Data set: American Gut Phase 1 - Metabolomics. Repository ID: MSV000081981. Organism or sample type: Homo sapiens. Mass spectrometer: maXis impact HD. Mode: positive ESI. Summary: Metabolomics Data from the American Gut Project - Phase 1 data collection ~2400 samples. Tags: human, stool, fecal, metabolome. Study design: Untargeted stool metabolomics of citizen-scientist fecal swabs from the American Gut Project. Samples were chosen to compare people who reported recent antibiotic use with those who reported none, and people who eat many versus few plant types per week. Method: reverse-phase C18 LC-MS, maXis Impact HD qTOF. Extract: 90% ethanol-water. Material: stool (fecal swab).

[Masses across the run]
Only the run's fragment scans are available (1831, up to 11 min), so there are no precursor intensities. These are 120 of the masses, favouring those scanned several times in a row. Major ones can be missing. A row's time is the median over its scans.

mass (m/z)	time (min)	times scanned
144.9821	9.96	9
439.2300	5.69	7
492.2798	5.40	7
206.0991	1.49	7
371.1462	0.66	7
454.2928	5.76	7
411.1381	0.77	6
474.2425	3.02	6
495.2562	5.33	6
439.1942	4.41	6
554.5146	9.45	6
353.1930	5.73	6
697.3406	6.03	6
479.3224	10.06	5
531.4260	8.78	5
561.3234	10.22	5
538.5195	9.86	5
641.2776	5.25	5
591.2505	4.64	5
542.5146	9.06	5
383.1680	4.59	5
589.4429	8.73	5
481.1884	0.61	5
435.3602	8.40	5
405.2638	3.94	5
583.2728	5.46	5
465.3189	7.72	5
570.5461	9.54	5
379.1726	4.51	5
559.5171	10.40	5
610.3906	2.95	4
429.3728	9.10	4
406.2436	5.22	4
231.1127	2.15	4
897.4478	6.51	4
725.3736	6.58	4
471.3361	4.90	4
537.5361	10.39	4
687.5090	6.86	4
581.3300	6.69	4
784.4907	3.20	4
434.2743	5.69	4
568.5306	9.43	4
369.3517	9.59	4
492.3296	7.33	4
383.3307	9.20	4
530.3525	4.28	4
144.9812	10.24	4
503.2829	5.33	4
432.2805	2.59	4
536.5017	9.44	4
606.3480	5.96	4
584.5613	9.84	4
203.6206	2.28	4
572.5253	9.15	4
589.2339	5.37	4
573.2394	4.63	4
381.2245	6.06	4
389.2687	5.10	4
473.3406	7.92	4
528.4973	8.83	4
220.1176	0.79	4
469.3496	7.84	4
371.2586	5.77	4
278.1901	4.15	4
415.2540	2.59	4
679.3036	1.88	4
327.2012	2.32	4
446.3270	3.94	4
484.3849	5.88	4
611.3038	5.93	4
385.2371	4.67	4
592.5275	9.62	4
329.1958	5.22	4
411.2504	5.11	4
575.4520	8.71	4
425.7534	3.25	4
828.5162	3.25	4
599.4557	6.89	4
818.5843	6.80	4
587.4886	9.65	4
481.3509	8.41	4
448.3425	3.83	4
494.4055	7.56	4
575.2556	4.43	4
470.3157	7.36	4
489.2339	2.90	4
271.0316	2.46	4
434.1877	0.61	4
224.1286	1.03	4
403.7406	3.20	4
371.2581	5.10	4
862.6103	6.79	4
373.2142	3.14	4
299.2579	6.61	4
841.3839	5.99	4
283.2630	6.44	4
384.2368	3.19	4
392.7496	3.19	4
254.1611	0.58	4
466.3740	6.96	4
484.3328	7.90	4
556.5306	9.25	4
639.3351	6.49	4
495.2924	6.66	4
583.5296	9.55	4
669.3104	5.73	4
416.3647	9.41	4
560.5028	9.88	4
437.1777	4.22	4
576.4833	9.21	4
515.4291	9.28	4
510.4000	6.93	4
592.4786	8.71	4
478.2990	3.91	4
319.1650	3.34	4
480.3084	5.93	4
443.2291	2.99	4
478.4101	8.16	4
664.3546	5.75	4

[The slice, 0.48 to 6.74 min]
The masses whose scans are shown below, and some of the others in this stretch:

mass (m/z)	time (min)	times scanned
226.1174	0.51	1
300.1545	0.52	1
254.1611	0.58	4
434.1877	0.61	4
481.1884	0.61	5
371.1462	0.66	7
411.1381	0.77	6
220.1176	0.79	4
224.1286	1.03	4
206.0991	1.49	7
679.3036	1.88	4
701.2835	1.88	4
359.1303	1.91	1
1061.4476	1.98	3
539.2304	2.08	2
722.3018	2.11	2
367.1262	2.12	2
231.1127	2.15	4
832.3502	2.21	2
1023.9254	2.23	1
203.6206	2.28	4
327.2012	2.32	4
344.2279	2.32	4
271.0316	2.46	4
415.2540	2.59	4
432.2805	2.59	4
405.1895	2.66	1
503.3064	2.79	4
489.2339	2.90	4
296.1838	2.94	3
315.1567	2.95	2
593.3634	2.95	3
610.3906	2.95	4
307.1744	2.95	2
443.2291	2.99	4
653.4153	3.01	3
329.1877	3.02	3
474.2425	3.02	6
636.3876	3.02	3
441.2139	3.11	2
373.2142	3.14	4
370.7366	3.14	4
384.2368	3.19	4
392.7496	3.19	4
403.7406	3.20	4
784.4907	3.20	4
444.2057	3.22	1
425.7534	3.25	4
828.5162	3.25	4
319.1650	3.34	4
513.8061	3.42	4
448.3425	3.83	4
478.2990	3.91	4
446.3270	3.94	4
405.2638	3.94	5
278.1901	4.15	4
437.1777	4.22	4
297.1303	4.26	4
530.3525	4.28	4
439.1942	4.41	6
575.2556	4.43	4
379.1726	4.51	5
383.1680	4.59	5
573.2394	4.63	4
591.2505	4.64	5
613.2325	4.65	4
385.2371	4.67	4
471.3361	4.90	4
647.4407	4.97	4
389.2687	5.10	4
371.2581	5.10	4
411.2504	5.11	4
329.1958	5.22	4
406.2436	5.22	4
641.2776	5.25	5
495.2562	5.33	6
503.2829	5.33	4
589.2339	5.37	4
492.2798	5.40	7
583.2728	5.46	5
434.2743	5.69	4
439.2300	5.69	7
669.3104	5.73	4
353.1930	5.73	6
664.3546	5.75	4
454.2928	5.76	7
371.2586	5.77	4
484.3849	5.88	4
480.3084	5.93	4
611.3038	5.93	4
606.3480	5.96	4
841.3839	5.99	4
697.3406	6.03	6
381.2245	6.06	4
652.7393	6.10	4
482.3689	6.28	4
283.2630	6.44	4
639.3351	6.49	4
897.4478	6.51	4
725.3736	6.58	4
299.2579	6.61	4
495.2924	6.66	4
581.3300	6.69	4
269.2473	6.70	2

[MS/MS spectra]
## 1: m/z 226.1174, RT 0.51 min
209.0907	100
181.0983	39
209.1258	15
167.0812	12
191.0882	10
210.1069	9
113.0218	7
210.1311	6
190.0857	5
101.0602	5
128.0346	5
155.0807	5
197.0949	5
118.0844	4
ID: Precursor loses NH3 to 209.0907. Fragments with one fitting formula: 101.0602 C5H9O2+.

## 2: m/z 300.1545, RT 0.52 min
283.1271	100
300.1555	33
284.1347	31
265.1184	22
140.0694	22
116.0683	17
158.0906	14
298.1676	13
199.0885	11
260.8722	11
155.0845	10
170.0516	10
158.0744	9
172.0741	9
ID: Ranked ion formulas (unconfirmed): C13H22N3O5+, score 0.87. The first would be C13H21N3O5 as [M+H]+. Under C13H22N3O5+: assigned ions: 283.1271 C13H19N2O5+, 265.1184 C13H17N2O4+, 155.0845 C12H11+, 140.0694 C7H10NO2+. Precursor loses NH3 to 283.1271.

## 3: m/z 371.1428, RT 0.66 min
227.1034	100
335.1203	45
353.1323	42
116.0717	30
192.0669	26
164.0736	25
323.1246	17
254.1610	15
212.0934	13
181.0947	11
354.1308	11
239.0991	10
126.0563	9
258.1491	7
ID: Precursor loses H2O to 353.1323, 2 H2O to 335.1203, C5H8O4 to 239.0991.

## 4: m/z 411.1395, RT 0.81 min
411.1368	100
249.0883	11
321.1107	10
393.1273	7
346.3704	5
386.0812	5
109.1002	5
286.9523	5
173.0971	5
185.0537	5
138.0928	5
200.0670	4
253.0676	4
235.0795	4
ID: Precursor loses H2O to 393.1273. Fragments with one fitting formula: 109.1002 C8H13+.

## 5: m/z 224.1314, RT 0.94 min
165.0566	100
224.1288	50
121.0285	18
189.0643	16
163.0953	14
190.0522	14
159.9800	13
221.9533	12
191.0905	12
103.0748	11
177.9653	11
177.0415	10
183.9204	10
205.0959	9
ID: Precursor loses C3H9N to 165.0566.

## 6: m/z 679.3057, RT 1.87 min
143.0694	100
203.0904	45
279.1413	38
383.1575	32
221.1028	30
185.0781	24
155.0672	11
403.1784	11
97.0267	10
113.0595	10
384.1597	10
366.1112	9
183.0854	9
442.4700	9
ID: C27H51O19+; most likely C27H50O19 as [M+H]+. No structure assigned.
Peaks: 403.1784: C15H31O12+ | 221.1028: C9H17O6+ | 203.0904: C9H15O5+ | 183.0854: C6H15O6+ | 143.0694: C7H11O3+ | 113.0595: C6H9O2+

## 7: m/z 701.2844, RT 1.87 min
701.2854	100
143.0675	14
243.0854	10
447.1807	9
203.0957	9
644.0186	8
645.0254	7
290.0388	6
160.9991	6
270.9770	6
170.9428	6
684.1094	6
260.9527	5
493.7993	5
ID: Elutes with scan 6, and the two masses fit one molecule, C27H50O19, as [M+H]+ there and [M+Na]+ here. The ion is then C27H50NaO19+.

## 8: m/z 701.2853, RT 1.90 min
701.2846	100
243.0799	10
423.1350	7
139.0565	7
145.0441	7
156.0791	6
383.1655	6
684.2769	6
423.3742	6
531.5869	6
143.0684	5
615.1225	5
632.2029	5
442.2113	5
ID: Appears at about the same time as scan 6, and the two masses fit one molecule, C27H50O19, as [M+H]+ there and [M+Na]+ here. The ion is then C27H50NaO19+.

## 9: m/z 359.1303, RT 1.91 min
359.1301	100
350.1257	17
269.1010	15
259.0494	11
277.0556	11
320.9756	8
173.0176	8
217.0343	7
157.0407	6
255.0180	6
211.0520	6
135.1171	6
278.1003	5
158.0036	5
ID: Fragments with one fitting formula: 135.1171 C10H15+.

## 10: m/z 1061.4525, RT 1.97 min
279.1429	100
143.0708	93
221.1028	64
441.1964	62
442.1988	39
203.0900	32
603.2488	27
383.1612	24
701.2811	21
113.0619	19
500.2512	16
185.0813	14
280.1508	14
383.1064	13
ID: Fragments with one fitting formula: 143.0708 C7H11O3+.

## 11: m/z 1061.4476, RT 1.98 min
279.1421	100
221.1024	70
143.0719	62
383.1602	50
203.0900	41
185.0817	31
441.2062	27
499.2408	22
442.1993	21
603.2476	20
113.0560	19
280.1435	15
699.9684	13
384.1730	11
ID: Unknown.

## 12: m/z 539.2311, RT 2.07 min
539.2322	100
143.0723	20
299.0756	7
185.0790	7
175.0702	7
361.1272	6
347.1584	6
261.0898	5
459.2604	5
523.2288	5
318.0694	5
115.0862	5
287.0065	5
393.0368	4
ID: Fragments with one fitting formula: 115.0862 C5H11N2O+.

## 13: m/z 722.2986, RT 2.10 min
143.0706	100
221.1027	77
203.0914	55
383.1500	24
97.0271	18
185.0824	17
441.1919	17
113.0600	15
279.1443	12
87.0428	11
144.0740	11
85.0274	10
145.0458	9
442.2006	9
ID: Fragments with one fitting formula: 143.0706 C7H11O3+, 113.0600 C6H9O2+, 85.0274 C4H5O2+.

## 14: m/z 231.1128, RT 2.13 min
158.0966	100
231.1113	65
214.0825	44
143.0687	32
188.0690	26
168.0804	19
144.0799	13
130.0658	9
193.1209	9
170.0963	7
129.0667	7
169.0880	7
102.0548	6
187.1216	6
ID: [M+H]+ of C13H14N2O2; best candidate, uncertain: Tetrahydroharman-3-carboxylic acid, CC1NC(C(=O)O)Cc2c1[nH]c1ccccc21. This scan alone may not settle the call.
Peaks: 231.1113: precursor | 187.1216: C12H15N2+ (loss of CO2) | 170.0963: C12H12N+ (loss of CH3NO2) | 168.0804: C12H10N+ (loss of CH5NO2) | 158.0966: C11H12N+ (loss of C2H3NO2) | 144.0799: C10H10N+ (loss of C3H5NO2) | 130.0658: C9H8N+ | 102.0548: C4H8NO2+
Possible structures for C13H14N2O2 [M+H]+ (probability): Tetrahydroharman-3-carboxylic acid, CC1NC(C(=O)O)Cc2c1[nH]c1ccccc21 (70%) | something else (30%)

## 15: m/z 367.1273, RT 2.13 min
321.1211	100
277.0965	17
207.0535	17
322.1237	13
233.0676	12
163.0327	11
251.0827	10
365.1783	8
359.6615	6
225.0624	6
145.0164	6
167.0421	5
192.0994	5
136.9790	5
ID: C18H18F3N2O3+; most likely C18H17F3N2O3 as [M+H]+. No structure assigned. This scan alone may not settle the call.
Peaks: 321.1211: C17H16F3N2O+ (loss of CH2O2) | 277.0965: C14H14FN2O3+ (loss of C4H4F2) | 251.0827: C12H12FN2O3+ | 225.0624: C11H8F3N2+ | 192.0994: C9H13F3N+ | 163.0327: C2H6F3N2O3+
Possible structures for C18H17F3N2O3 [M+H]+ (probability): Ridogrel, O=C(O)CCCCON=C(c1cccnc1)c1cccc(C(F)(F)F)c1 (25%) | something else (75%)

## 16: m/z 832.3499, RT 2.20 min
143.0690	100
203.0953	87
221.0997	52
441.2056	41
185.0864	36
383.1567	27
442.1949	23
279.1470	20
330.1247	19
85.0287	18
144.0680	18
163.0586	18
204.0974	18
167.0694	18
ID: Fragments with one fitting formula: 85.0287 C4H5O2+.

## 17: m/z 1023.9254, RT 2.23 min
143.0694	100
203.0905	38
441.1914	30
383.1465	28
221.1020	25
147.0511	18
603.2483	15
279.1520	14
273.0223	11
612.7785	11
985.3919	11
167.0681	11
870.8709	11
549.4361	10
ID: A weak lead: HexCer 56:2;O2, C62H119NO8, [M+NH4]+.

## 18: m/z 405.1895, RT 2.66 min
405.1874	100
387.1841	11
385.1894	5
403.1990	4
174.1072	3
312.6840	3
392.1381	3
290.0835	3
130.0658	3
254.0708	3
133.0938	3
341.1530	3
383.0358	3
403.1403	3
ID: Composition C20H30NaO7+; not identified further. This ion alone may not settle the call.

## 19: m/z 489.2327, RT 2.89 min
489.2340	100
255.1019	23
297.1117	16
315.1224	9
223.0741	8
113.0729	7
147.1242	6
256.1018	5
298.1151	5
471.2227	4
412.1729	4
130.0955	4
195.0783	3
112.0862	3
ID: Precursor loses H2O to 471.2227. Fragments with one fitting formula: 147.1242 C5H15N4O+, 112.0862 C5H10N3+.

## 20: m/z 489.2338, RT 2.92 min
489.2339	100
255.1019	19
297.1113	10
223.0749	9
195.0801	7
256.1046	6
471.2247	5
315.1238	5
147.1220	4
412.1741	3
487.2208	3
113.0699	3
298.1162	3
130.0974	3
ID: Ranked ion formulas (unconfirmed): C24H33N4O7+, score 0.22. Fragments with one fitting formula: 113.0699 C5H9N2O+.

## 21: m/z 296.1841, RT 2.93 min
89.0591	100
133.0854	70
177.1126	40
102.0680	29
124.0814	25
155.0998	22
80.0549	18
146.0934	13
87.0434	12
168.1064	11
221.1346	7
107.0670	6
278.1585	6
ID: Ranked ion formulas (unconfirmed): C16H26NO4+, score 0.28. Fragments with one fitting formula: 89.0591 C4H9O2+, 87.0434 C4H7O2+. Commonly read as 89.0591 (polyethylene glycol unit), though other structures fit.

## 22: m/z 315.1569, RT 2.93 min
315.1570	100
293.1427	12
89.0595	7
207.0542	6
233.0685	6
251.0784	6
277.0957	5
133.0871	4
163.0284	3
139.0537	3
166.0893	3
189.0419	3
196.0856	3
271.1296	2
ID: Ion formula probably C19H23O4+. This scan alone may not settle the call.

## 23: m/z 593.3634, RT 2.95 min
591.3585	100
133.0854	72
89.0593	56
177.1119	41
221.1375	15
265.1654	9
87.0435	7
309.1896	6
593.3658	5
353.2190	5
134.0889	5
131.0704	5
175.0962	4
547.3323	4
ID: Fragments with one fitting formula: 89.0593 C4H9O2+, 87.0435 C4H7O2+. Commonly read as 89.0593 (polyethylene glycol unit), though other structures fit.

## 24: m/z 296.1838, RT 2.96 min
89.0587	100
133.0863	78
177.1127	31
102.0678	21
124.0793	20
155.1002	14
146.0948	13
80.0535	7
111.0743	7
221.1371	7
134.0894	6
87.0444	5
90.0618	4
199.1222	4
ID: Ranked ion formulas (unconfirmed): C16H26NO4+, score 0.20. Fragments with one fitting formula: 133.0863 C6H13O3+, 89.0587 C4H9O2+, 87.0444 C4H7O2+. Commonly read as 133.0863 (polyethylene glycol unit), 89.0587 (polyethylene glycol unit), though other structures fit.

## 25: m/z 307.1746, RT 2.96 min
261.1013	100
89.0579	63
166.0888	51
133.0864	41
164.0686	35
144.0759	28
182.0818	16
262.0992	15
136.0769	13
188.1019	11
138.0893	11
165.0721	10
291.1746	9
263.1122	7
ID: Fragments with one fitting formula: 144.0759 C5H10N3O2+, 133.0864 C6H13O3+. Commonly read as 133.0864 (polyethylene glycol unit), though other structures fit.

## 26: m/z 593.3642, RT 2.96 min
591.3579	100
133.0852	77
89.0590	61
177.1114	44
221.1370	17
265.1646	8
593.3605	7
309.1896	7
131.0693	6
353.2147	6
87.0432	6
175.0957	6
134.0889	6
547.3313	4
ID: Fragments with one fitting formula: 89.0590 C4H9O2+, 87.0432 C4H7O2+. Commonly read as 89.0590 (polyethylene glycol unit), though other structures fit.

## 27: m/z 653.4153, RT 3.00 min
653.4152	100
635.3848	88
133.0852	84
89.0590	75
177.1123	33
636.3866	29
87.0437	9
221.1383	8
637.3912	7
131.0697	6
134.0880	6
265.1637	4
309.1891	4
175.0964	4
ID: Fragments with one fitting formula: 89.0590 C4H9O2+, 87.0437 C4H7O2+. Commonly read as 89.0590 (polyethylene glycol unit), though other structures fit.

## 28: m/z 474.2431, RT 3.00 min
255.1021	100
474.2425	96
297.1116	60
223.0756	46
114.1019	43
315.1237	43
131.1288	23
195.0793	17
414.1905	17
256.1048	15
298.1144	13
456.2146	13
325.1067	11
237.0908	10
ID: Fragments with one fitting formula: 131.1288 C5H15N4+, 114.1019 C5H12N3+.

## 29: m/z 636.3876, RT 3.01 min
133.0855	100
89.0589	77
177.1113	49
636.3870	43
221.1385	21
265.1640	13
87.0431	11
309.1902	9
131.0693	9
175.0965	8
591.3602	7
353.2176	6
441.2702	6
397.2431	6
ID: Fragments with one fitting formula: 89.0589 C4H9O2+, 87.0431 C4H7O2+. Commonly read as 89.0589 (polyethylene glycol unit), though other structures fit.

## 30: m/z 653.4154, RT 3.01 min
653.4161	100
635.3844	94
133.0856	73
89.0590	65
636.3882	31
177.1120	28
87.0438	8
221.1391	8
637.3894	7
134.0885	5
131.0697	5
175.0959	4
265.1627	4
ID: Fragments with one fitting formula: 89.0590 C4H9O2+, 87.0438 C4H7O2+. Commonly read as 89.0590 (polyethylene glycol unit), though other structures fit.

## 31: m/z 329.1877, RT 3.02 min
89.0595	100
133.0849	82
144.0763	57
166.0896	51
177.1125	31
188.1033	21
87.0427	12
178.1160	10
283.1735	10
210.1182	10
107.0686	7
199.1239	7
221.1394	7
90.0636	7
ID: Fragments with one fitting formula: 89.0595 C4H9O2+. Commonly read as 89.0595 (polyethylene glycol unit), though other structures fit.

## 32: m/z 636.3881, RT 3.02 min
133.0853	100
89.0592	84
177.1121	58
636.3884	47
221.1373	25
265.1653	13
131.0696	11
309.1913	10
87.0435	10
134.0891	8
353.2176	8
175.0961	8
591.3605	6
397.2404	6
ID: Fragments with one fitting formula: 89.0592 C4H9O2+, 87.0435 C4H7O2+. Commonly read as 89.0592 (polyethylene glycol unit), though other structures fit.

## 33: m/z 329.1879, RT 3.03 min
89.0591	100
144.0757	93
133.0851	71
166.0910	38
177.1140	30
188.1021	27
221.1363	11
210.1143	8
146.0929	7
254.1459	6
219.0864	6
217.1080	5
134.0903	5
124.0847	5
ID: Fragments with one fitting formula: 144.0757 C5H10N3O2+, 89.0591 C4H9O2+. Commonly read as 89.0591 (polyethylene glycol unit), though other structures fit.

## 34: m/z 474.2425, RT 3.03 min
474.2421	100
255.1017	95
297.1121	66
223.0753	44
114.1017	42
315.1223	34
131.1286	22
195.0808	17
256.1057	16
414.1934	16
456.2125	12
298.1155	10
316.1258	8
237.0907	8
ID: Fragments with one fitting formula: 131.1286 C5H15N4+, 114.1017 C5H12N3+.

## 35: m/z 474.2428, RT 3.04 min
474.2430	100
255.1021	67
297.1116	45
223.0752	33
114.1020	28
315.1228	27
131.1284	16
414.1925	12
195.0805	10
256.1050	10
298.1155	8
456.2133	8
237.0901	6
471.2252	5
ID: Fragments with one fitting formula: 131.1284 C5H15N4+, 114.1020 C5H12N3+.

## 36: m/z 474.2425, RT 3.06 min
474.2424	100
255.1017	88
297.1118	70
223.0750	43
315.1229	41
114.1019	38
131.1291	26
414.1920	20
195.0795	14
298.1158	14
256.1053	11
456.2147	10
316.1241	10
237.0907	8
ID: Fragments with one fitting formula: 131.1291 C5H15N4+, 114.1019 C5H12N3+.

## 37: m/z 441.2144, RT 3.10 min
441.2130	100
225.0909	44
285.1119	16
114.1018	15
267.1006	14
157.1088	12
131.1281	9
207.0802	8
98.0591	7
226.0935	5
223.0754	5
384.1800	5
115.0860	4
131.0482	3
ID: Ranked ion formulas (unconfirmed): C23H29N4O5+, score 0.26. Fragments with one fitting formula: 131.1281 C5H15N4+, 115.0860 C5H11N2O+, 114.1018 C5H12N3+.

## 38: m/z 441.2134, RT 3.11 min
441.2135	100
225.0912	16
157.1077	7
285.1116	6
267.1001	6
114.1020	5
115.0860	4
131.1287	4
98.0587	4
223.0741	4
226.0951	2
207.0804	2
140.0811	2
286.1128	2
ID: Ranked ion formulas (unconfirmed): C23H29N4O5+, score 0.28. Fragments with one fitting formula: 157.1077 C6H13N4O+, 140.0811 C6H10N3O+, 131.1287 C5H15N4+, 115.0860 C5H11N2O+, 114.1020 C5H12N3+.

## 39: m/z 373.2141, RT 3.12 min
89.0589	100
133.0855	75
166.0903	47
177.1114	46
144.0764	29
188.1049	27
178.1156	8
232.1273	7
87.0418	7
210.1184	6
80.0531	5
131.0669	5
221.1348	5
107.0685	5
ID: Likely magnesium adduct ion: MgC11H33N4O8+.

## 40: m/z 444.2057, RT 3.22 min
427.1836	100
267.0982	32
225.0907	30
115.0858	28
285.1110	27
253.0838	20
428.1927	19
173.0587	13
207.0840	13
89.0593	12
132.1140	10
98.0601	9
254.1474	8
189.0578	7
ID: Fragments with one fitting formula: 115.0858 C5H11N2O+, 98.0601 C5H8NO+, 89.0593 C4H9O2+.

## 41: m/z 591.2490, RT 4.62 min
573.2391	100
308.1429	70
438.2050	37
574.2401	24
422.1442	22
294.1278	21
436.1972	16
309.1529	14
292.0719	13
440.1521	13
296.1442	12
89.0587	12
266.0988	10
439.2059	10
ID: C33H36FN2O7+; most likely C33H35FN2O7 as [M+H]+. No structure assigned.
Peaks: 573.2391: C33H34FN2O6+ (loss of H2O) | 422.1442: C23H22N2O6+• | 309.1529: C20H20FNO+•

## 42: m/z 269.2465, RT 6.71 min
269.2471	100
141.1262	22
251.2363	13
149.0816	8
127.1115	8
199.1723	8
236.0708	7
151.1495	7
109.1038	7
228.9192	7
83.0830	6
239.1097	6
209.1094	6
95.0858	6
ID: Composition C17H33O2+; not identified further. This scan alone may not settle the call.

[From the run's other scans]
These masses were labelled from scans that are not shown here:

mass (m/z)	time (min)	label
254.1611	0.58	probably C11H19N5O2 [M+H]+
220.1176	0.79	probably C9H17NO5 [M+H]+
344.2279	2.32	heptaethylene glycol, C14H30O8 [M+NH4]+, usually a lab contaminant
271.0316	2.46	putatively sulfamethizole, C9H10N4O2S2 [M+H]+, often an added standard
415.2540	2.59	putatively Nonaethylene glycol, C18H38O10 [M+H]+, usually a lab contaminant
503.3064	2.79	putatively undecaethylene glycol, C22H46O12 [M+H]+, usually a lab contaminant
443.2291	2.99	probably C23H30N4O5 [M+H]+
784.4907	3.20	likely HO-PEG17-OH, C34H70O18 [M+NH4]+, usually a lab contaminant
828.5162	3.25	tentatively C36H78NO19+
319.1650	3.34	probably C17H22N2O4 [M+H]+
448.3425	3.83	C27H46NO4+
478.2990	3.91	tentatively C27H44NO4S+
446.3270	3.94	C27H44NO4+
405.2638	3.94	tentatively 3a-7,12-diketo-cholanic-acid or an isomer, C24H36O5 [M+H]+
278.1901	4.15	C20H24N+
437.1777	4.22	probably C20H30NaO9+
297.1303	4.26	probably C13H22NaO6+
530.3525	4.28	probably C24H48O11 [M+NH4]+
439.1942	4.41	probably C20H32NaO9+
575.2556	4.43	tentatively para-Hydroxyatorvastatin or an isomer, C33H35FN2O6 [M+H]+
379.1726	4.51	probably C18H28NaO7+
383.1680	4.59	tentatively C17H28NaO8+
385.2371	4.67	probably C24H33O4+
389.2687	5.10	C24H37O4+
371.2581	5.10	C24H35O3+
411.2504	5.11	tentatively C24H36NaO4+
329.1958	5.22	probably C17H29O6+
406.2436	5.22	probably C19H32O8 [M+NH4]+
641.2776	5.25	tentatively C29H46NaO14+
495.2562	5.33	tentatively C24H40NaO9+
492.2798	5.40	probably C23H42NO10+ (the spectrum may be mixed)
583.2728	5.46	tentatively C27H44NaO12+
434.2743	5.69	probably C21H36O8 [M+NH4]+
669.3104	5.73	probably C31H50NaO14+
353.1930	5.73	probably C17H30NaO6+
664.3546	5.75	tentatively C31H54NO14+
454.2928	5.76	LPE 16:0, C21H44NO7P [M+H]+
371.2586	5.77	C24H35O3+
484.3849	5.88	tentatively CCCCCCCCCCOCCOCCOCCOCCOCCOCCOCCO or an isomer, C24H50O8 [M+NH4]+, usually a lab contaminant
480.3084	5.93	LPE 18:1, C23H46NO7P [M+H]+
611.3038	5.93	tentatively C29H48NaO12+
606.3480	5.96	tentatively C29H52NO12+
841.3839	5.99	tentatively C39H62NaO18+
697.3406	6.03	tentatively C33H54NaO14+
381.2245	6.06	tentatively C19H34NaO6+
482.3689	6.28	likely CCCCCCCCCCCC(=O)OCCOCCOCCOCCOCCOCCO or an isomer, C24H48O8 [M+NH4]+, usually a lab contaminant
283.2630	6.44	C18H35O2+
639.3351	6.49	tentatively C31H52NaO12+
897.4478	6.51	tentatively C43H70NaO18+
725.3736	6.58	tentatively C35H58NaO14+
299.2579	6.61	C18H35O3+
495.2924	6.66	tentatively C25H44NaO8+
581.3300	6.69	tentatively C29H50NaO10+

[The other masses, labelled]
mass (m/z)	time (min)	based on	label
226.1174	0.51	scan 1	unknown
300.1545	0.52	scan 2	unknown
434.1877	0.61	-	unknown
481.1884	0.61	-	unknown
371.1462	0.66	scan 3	unknown
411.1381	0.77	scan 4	unknown
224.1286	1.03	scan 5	unknown
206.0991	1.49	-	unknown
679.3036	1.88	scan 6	probably C27H50O19 [M+H]+
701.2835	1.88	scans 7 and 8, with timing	probably [M+Na]+ of the molecule that gives 679.3036 (C27H50O19)
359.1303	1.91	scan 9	unknown
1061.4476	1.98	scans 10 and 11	unknown
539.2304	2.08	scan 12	unknown
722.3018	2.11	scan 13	unknown
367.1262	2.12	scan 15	probably C18H17F3N2O3 [M+H]+
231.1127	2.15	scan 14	tentatively Tetrahydroharman-3-carboxylic acid, C13H14N2O2 [M+H]+
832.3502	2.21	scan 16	unknown
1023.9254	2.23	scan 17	tentatively HexCer 56:2;O2, C62H119NO8 [M+NH4]+
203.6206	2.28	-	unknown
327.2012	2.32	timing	probably [M+H]+ of the molecule that gives 344.2279 (heptaethylene glycol), usually a lab contaminant
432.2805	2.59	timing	probably [M+NH4]+ of the molecule that gives 415.2540 (putatively Nonaethylene glycol), usually a lab contaminant
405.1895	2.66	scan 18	probably C20H30NaO7+
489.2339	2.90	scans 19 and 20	unknown
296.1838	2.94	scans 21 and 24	unknown
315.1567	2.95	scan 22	tentatively C19H23O4+
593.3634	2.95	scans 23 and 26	unknown
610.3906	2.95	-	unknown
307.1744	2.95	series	probably an ethoxylated polymer, one of a series with steps of C2H4O
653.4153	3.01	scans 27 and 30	unknown
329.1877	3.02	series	probably an ethoxylated polymer, one of a series with steps of C2H4O
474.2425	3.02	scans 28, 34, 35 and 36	unknown
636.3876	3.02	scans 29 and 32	unknown
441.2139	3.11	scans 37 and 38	unknown
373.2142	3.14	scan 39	probably a magnesium adduct ion, in a PEG-type series, so probably a contaminant
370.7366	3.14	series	probably an ethoxylated polymer, one of a series with steps of C2H4O
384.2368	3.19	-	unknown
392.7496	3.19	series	probably an ethoxylated polymer, one of a series with steps of C2H4O
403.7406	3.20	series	probably an ethoxylated polymer, one of a series with steps of C2H4O
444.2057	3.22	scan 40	unknown
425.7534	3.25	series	probably an ethoxylated polymer, one of a series with steps of C2H4O
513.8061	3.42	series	probably an ethoxylated polymer, one of a series with steps of C2H4O
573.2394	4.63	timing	probably [M+H-H2O]+ of the molecule that gives 591.2505 (C33H35FN2O7)
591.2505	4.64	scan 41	probably C33H35FN2O7 [M+H]+
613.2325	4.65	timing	probably [M+Na]+ of the molecule that gives 591.2505 (C33H35FN2O7)
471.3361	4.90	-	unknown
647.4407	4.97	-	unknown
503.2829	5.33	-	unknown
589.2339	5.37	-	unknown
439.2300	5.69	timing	probably [M+Na]+ of the molecule that gives 434.2743 (C21H36O8)
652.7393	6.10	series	probably an ethoxylated polymer, one of a series with steps of C2H4O
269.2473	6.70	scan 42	probably C17H33O2+

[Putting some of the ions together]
- At 1.88 min, 2 masses probably come from one molecule, C27H50O19: 679.3036 [M+H]+ and 701.2835 [M+Na]+.
- At 2.32 min, 2 masses probably come from one molecule, heptaethylene glycol (C14H30O8), usually a lab contaminant: 344.2279 [M+NH4]+ and 327.2012 [M+H]+.
- At 2.59 min, 2 masses probably come from one molecule, putatively Nonaethylene glycol (C18H38O10), usually a lab contaminant: 415.2540 [M+H]+ and 432.2805 [M+NH4]+.
- At 4.64 min, 3 masses probably come from one molecule, C33H35FN2O7: 591.2505 [M+H]+, 613.2325 [M+Na]+ and 573.2394 [M+H-H2O]+.
- At 5.69 min, 2 masses probably come from one molecule, C21H36O8: 434.2743 [M+NH4]+ and 439.2300 [M+Na]+.